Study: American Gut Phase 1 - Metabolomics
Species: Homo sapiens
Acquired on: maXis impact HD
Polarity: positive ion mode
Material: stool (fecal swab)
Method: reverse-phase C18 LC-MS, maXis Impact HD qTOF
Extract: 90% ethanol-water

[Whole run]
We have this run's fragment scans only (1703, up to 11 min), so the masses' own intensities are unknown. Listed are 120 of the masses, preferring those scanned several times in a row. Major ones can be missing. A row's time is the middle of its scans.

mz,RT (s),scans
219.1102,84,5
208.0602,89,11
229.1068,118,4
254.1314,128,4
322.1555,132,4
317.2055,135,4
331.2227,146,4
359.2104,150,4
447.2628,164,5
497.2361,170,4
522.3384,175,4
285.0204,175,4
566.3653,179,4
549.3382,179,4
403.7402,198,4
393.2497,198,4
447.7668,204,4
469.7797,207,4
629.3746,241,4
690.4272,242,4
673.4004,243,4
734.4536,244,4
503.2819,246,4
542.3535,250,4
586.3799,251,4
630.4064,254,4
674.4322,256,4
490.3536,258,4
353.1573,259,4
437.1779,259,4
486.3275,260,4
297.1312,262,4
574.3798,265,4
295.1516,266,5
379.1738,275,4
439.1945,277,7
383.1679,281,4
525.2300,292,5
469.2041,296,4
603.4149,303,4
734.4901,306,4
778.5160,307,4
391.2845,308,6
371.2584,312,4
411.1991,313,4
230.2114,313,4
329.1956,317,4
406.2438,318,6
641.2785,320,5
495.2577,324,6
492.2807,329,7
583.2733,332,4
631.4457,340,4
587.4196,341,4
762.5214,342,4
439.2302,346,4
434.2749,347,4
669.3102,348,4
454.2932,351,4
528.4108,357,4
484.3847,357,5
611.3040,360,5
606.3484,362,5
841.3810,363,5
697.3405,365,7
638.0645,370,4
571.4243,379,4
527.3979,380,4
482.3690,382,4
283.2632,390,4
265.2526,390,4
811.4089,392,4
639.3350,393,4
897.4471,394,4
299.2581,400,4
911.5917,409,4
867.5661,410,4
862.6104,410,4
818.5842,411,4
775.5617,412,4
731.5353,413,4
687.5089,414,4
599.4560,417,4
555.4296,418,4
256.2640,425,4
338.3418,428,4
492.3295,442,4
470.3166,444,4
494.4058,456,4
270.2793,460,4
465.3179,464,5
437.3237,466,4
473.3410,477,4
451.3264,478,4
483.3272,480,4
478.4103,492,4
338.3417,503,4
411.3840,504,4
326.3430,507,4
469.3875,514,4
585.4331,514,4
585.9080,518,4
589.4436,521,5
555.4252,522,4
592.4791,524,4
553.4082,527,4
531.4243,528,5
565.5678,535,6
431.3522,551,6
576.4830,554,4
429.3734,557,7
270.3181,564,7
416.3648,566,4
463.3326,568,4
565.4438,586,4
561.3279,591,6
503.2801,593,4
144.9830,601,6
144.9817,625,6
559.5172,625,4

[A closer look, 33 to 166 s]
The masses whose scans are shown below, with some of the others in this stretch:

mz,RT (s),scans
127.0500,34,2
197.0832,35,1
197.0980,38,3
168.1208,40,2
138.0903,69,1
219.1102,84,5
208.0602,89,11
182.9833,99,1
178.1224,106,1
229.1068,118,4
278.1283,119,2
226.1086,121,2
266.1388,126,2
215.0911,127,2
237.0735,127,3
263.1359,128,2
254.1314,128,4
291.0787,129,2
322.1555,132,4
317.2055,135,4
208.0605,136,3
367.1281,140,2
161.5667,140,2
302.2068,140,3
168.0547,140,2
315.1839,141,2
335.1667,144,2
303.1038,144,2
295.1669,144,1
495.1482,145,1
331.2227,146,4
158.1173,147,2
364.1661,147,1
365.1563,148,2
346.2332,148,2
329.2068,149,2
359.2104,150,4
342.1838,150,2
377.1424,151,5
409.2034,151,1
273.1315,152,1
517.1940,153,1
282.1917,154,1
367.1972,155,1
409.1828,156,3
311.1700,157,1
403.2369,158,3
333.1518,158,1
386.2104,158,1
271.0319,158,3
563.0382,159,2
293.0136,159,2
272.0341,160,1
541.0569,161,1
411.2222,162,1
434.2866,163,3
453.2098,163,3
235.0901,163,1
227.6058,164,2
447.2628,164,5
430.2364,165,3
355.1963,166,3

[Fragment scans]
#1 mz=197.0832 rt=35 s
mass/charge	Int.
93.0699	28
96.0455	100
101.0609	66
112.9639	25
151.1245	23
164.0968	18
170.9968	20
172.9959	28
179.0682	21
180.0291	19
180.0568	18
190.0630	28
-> Losses from the precursor: NH3 to 180.0568. Fragments with one fitting formula: 93.0699 C7H9+. No confident formula. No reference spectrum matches.

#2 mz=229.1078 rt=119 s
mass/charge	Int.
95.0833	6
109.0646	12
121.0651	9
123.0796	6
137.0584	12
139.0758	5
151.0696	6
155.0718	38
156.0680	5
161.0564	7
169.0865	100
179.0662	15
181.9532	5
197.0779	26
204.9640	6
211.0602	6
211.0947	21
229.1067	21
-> Tentative composition C11H17O5+. This spectrum alone may not be enough to confirm it.
Peak formulas, by exact mass: 229.1067 C11H17O5+ precursor; 169.0865 C9H13O3+ loss of C2H4O2; 139.0758 C8H11O2+ loss of C3H6O3; 137.0584 C8H9O2+ loss of C3H8O3; 123.0796 C8H11O+; 121.0651 C8H9O+; 109.0646 C7H9O+

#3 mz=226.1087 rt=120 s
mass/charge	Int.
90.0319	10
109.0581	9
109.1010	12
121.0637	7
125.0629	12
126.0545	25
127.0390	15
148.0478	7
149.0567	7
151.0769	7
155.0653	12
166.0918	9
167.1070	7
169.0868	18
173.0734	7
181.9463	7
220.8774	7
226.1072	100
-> Tentative composition C11H16NO4+. This scan alone may not settle the call.

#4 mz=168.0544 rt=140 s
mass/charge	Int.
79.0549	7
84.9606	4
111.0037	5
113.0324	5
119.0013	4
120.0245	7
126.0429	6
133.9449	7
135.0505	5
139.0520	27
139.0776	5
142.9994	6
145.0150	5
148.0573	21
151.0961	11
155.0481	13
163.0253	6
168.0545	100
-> Losses from the precursor: C2H2O to 126.0429. No confident formula. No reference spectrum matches.

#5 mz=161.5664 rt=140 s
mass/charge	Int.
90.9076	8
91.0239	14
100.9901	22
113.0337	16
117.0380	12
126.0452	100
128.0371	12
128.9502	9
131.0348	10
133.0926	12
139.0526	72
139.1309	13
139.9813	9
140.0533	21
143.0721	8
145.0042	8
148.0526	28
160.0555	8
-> No confident formula. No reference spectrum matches.

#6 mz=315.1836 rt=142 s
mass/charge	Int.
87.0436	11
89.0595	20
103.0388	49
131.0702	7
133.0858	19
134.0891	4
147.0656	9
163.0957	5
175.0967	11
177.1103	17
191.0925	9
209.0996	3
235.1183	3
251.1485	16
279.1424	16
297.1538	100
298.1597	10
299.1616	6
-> Likely magnesium adduct ion: MgC15H31O3S+.

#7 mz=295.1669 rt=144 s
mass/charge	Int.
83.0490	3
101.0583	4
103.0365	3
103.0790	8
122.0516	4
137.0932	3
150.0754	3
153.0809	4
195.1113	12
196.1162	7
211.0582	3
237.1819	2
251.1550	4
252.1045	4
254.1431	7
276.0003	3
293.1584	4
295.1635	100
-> Tentative composition C15H23N2O4+. This scan alone may not settle the call.

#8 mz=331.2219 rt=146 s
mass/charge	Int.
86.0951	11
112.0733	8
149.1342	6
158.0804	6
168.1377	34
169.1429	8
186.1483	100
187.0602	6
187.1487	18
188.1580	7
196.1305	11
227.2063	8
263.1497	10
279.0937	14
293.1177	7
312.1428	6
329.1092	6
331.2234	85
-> Ranked ion formulas (unconfirmed): C16H31N2O5+ 0.15. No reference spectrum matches.

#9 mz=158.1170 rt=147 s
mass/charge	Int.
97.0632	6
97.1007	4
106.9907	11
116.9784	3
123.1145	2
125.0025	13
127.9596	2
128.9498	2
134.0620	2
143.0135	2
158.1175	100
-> Tentative composition C8H16NO2+. This scan alone may not settle the call.

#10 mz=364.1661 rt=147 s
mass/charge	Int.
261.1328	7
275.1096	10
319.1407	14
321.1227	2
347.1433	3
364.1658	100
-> Tentative composition C21H22N3O3+. This scan alone may not settle the call.

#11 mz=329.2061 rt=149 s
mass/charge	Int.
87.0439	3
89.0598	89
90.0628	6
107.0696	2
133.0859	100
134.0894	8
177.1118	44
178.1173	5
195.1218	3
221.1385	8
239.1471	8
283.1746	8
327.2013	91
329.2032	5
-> Fragments with one fitting formula: 89.0598 C4H9O2+. No confident formula. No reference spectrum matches.

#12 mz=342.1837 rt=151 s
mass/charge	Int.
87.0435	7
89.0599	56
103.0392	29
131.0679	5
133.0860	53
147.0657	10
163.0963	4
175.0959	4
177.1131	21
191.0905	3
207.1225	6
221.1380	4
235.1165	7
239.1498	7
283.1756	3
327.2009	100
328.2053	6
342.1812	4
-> Likely magnesium adduct ion: MgC18H28N3S+.

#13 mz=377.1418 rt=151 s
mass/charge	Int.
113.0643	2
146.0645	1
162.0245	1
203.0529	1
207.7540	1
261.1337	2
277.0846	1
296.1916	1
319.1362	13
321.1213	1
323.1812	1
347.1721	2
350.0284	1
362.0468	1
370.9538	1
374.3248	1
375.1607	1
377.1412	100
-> Tentative composition C14H26NaO10+.
Peak formulas, by exact mass: 377.1412 C14H26NaO10+ precursor; 261.1337 C12H21O6+; 203.0529 C6H12NaO6+

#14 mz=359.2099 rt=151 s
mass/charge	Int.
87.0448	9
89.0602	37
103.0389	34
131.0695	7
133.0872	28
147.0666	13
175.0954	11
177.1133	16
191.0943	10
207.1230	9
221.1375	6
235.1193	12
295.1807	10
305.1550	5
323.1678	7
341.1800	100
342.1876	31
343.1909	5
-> Likely magnesium adduct ion: MgC17H35O4S+.

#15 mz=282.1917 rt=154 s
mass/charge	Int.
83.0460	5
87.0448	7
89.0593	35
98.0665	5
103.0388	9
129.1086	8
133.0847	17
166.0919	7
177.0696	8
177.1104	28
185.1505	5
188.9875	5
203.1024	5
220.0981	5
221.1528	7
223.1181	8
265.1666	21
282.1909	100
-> Ion formula C12H28NO6+; adduct and structure open. This scan alone may not settle the call.

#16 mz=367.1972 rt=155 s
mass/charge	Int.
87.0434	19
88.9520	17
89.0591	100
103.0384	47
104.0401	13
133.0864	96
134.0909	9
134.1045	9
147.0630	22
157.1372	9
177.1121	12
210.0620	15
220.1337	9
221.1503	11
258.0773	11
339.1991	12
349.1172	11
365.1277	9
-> Tentative composition C16H31O9+.
Peak formulas, by exact mass: 339.1991 C15H31O8+ loss of CO; 177.1121 C8H17O4+; 103.0384 C4H7O3+; 89.0591 C4H9O2+; 87.0434 C4H7O2+

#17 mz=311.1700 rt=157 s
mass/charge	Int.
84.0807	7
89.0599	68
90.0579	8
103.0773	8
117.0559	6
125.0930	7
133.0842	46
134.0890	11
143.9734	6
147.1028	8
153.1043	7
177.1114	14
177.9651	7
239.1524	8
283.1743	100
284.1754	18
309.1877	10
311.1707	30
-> Tentative composition C13H27O8+.
Chance of each structure for C13H26O8 [M+H]+: 0.19 O=C(O)CCOCCOCCOCCOCCOCCO; 0.06 O=COCCOCCOCCOCCOCCOCCO; 0.75 other
Peak formulas, by exact mass: 311.1707 C13H27O8+ precursor; 283.1743 C12H27O7+ loss of CO; 177.1114 C8H17O4+; 89.0599 C4H9O2+

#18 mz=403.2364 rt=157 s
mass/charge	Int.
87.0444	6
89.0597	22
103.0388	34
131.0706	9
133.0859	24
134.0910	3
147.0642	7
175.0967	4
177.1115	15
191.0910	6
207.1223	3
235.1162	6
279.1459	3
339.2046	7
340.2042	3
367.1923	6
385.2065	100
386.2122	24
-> Likely magnesium adduct ion: MgC14H36N4O6Na+.

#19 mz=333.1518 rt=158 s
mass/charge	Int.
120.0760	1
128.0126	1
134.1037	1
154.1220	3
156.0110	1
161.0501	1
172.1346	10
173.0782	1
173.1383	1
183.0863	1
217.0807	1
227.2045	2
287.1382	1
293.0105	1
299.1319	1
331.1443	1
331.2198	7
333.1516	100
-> Ion formula C13H26NaO8+; adduct and structure open. This ion alone may not settle the call.

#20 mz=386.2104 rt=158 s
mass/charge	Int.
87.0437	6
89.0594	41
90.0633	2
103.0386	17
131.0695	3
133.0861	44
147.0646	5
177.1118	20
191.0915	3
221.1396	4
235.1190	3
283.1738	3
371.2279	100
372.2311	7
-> Likely magnesium adduct ion: MgC13H34N2O9+.

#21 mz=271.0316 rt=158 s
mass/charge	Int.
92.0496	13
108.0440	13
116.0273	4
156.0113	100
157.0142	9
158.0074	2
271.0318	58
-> Level 2: sulfamethizole | C9H10N4O2S2 | [M+H]+ | Cc1nnc(NS(=O)(=O)c2ccc(N)cc2)s1. Class: Benzene and substituted derivatives.
Peak formulas, by exact mass: 271.0318 C9H11N4O2S2+ precursor; 156.0113 C6H6NO2S+ (piece *S(=O)(=O)c1ccc(N)cc1); 116.0273 C3H6N3S+; 108.0440 C6H6NO+; 92.0496 C6H6N+ (piece *c1ccc(N)cc1)

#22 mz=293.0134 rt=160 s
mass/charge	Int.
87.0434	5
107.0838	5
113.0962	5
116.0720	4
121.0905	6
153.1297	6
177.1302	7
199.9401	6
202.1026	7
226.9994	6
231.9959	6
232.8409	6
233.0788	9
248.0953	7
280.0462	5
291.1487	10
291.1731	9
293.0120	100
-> Appears at about the same time as scan 21, and the two masses fit one molecule, C9H10N4O2S2, as [M+H]+ there and [M+Na]+ here. The ion is then C9H10N4NaO2S2+.

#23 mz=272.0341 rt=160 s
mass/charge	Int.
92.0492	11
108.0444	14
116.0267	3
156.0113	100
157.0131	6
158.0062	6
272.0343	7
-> Likely sulfamethizole, Cc1nnc(NS(=O)(=O)c2ccc(N)cc2)s1 (C9H10N4O2S2, [M+H]+). What was isolated is the M+1 isotope of that ion.

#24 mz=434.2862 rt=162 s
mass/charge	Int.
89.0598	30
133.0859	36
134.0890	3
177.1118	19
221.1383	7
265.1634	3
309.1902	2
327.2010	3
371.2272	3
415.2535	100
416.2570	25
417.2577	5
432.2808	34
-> Fragments with one fitting formula: 89.0598 C4H9O2+. No confident formula. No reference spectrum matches.

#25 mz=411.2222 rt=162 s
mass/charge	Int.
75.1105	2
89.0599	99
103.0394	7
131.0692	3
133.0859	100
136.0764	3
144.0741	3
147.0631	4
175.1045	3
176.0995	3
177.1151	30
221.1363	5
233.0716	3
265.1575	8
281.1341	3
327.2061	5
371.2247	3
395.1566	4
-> Tentative composition C18H35O10+. This scan alone may not settle the call.
Peak formulas, by exact mass: 103.0394 C4H7O3+; 89.0599 C4H9O2+

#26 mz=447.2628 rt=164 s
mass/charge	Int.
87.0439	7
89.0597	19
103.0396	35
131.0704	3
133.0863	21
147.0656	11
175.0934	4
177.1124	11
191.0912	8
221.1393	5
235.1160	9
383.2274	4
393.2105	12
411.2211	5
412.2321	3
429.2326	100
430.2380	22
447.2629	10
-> Fragments with one fitting formula: 103.0396 C4H7O3+, 89.0597 C4H9O2+, 87.0439 C4H7O2+. No confident formula. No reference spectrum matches.

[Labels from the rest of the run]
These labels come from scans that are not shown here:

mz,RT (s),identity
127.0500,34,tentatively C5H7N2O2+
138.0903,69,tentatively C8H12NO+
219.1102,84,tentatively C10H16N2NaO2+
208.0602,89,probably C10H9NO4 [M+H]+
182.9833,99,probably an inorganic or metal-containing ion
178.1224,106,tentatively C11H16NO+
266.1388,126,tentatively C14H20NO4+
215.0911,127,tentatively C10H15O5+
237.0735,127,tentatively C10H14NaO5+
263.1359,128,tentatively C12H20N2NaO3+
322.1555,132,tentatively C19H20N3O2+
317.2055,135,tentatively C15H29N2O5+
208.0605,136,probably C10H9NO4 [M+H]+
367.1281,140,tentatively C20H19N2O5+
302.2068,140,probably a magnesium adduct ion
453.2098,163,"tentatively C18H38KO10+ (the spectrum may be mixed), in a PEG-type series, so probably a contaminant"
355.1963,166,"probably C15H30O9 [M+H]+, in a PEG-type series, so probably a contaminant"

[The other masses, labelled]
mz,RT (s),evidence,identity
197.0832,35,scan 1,no label
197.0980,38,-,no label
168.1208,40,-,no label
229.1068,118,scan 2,tentatively C11H17O5+
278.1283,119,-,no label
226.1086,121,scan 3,tentatively C11H16NO4+
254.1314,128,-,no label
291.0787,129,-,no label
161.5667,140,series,"likely a PEG-type polymer or detergent, in a series with steps of C2H4O"
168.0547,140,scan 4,no label
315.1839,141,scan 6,"probably a magnesium adduct ion, in a PEG-type series, so probably a contaminant"
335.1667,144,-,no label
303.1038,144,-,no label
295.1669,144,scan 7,tentatively C15H23N2O4+
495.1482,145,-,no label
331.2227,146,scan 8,no label
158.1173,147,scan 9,tentatively C8H16NO2+
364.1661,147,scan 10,tentatively C21H22N3O3+
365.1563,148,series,"likely a PEG-type polymer or detergent, in a series with steps of C2H4O"
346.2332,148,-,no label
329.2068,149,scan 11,no label
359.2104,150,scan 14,"probably a magnesium adduct ion, in a PEG-type series, so probably a contaminant"
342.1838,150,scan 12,"probably a magnesium adduct ion, in a PEG-type series, so probably a contaminant"
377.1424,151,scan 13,tentatively C14H26NaO10+
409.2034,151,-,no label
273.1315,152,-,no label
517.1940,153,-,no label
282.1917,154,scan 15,probably C12H28NO6+
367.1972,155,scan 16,tentatively C16H31O9+
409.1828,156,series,"likely a PEG-type polymer or detergent, in a series with steps of C2H4O"
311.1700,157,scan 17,"tentatively C13H27O8+, in a PEG-type series, so probably a contaminant"
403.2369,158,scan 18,"probably a magnesium adduct ion, in a PEG-type series, so probably a contaminant"
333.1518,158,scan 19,probably C13H26NaO8+
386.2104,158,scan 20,"probably a magnesium adduct ion, in a PEG-type series, so probably a contaminant"
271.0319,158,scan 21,"putatively sulfamethizole, C9H10N4O2S2 [M+H]+, often an added standard"
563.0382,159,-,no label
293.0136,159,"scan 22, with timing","probably [M+Na]+ of the molecule that gives 271.0319 (putatively sulfamethizole), often an added standard"
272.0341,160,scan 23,perhaps an isotope peak of C9H11N4O2S2+
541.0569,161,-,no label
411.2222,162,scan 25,tentatively C18H35O10+
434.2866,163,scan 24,no label
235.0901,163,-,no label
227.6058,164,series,"likely a PEG-type polymer or detergent, in a series with steps of C2H4O"
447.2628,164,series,"likely a PEG-type polymer or detergent, in a series with steps of C2H4O"
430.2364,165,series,"likely a PEG-type polymer or detergent, in a series with steps of C2H4O"

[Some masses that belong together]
- At 158 s, 2 masses probably come from one molecule, putatively sulfamethizole (C9H10N4O2S2), often an added standard: 271.0319 [M+H]+ and 293.0136 [M+Na]+.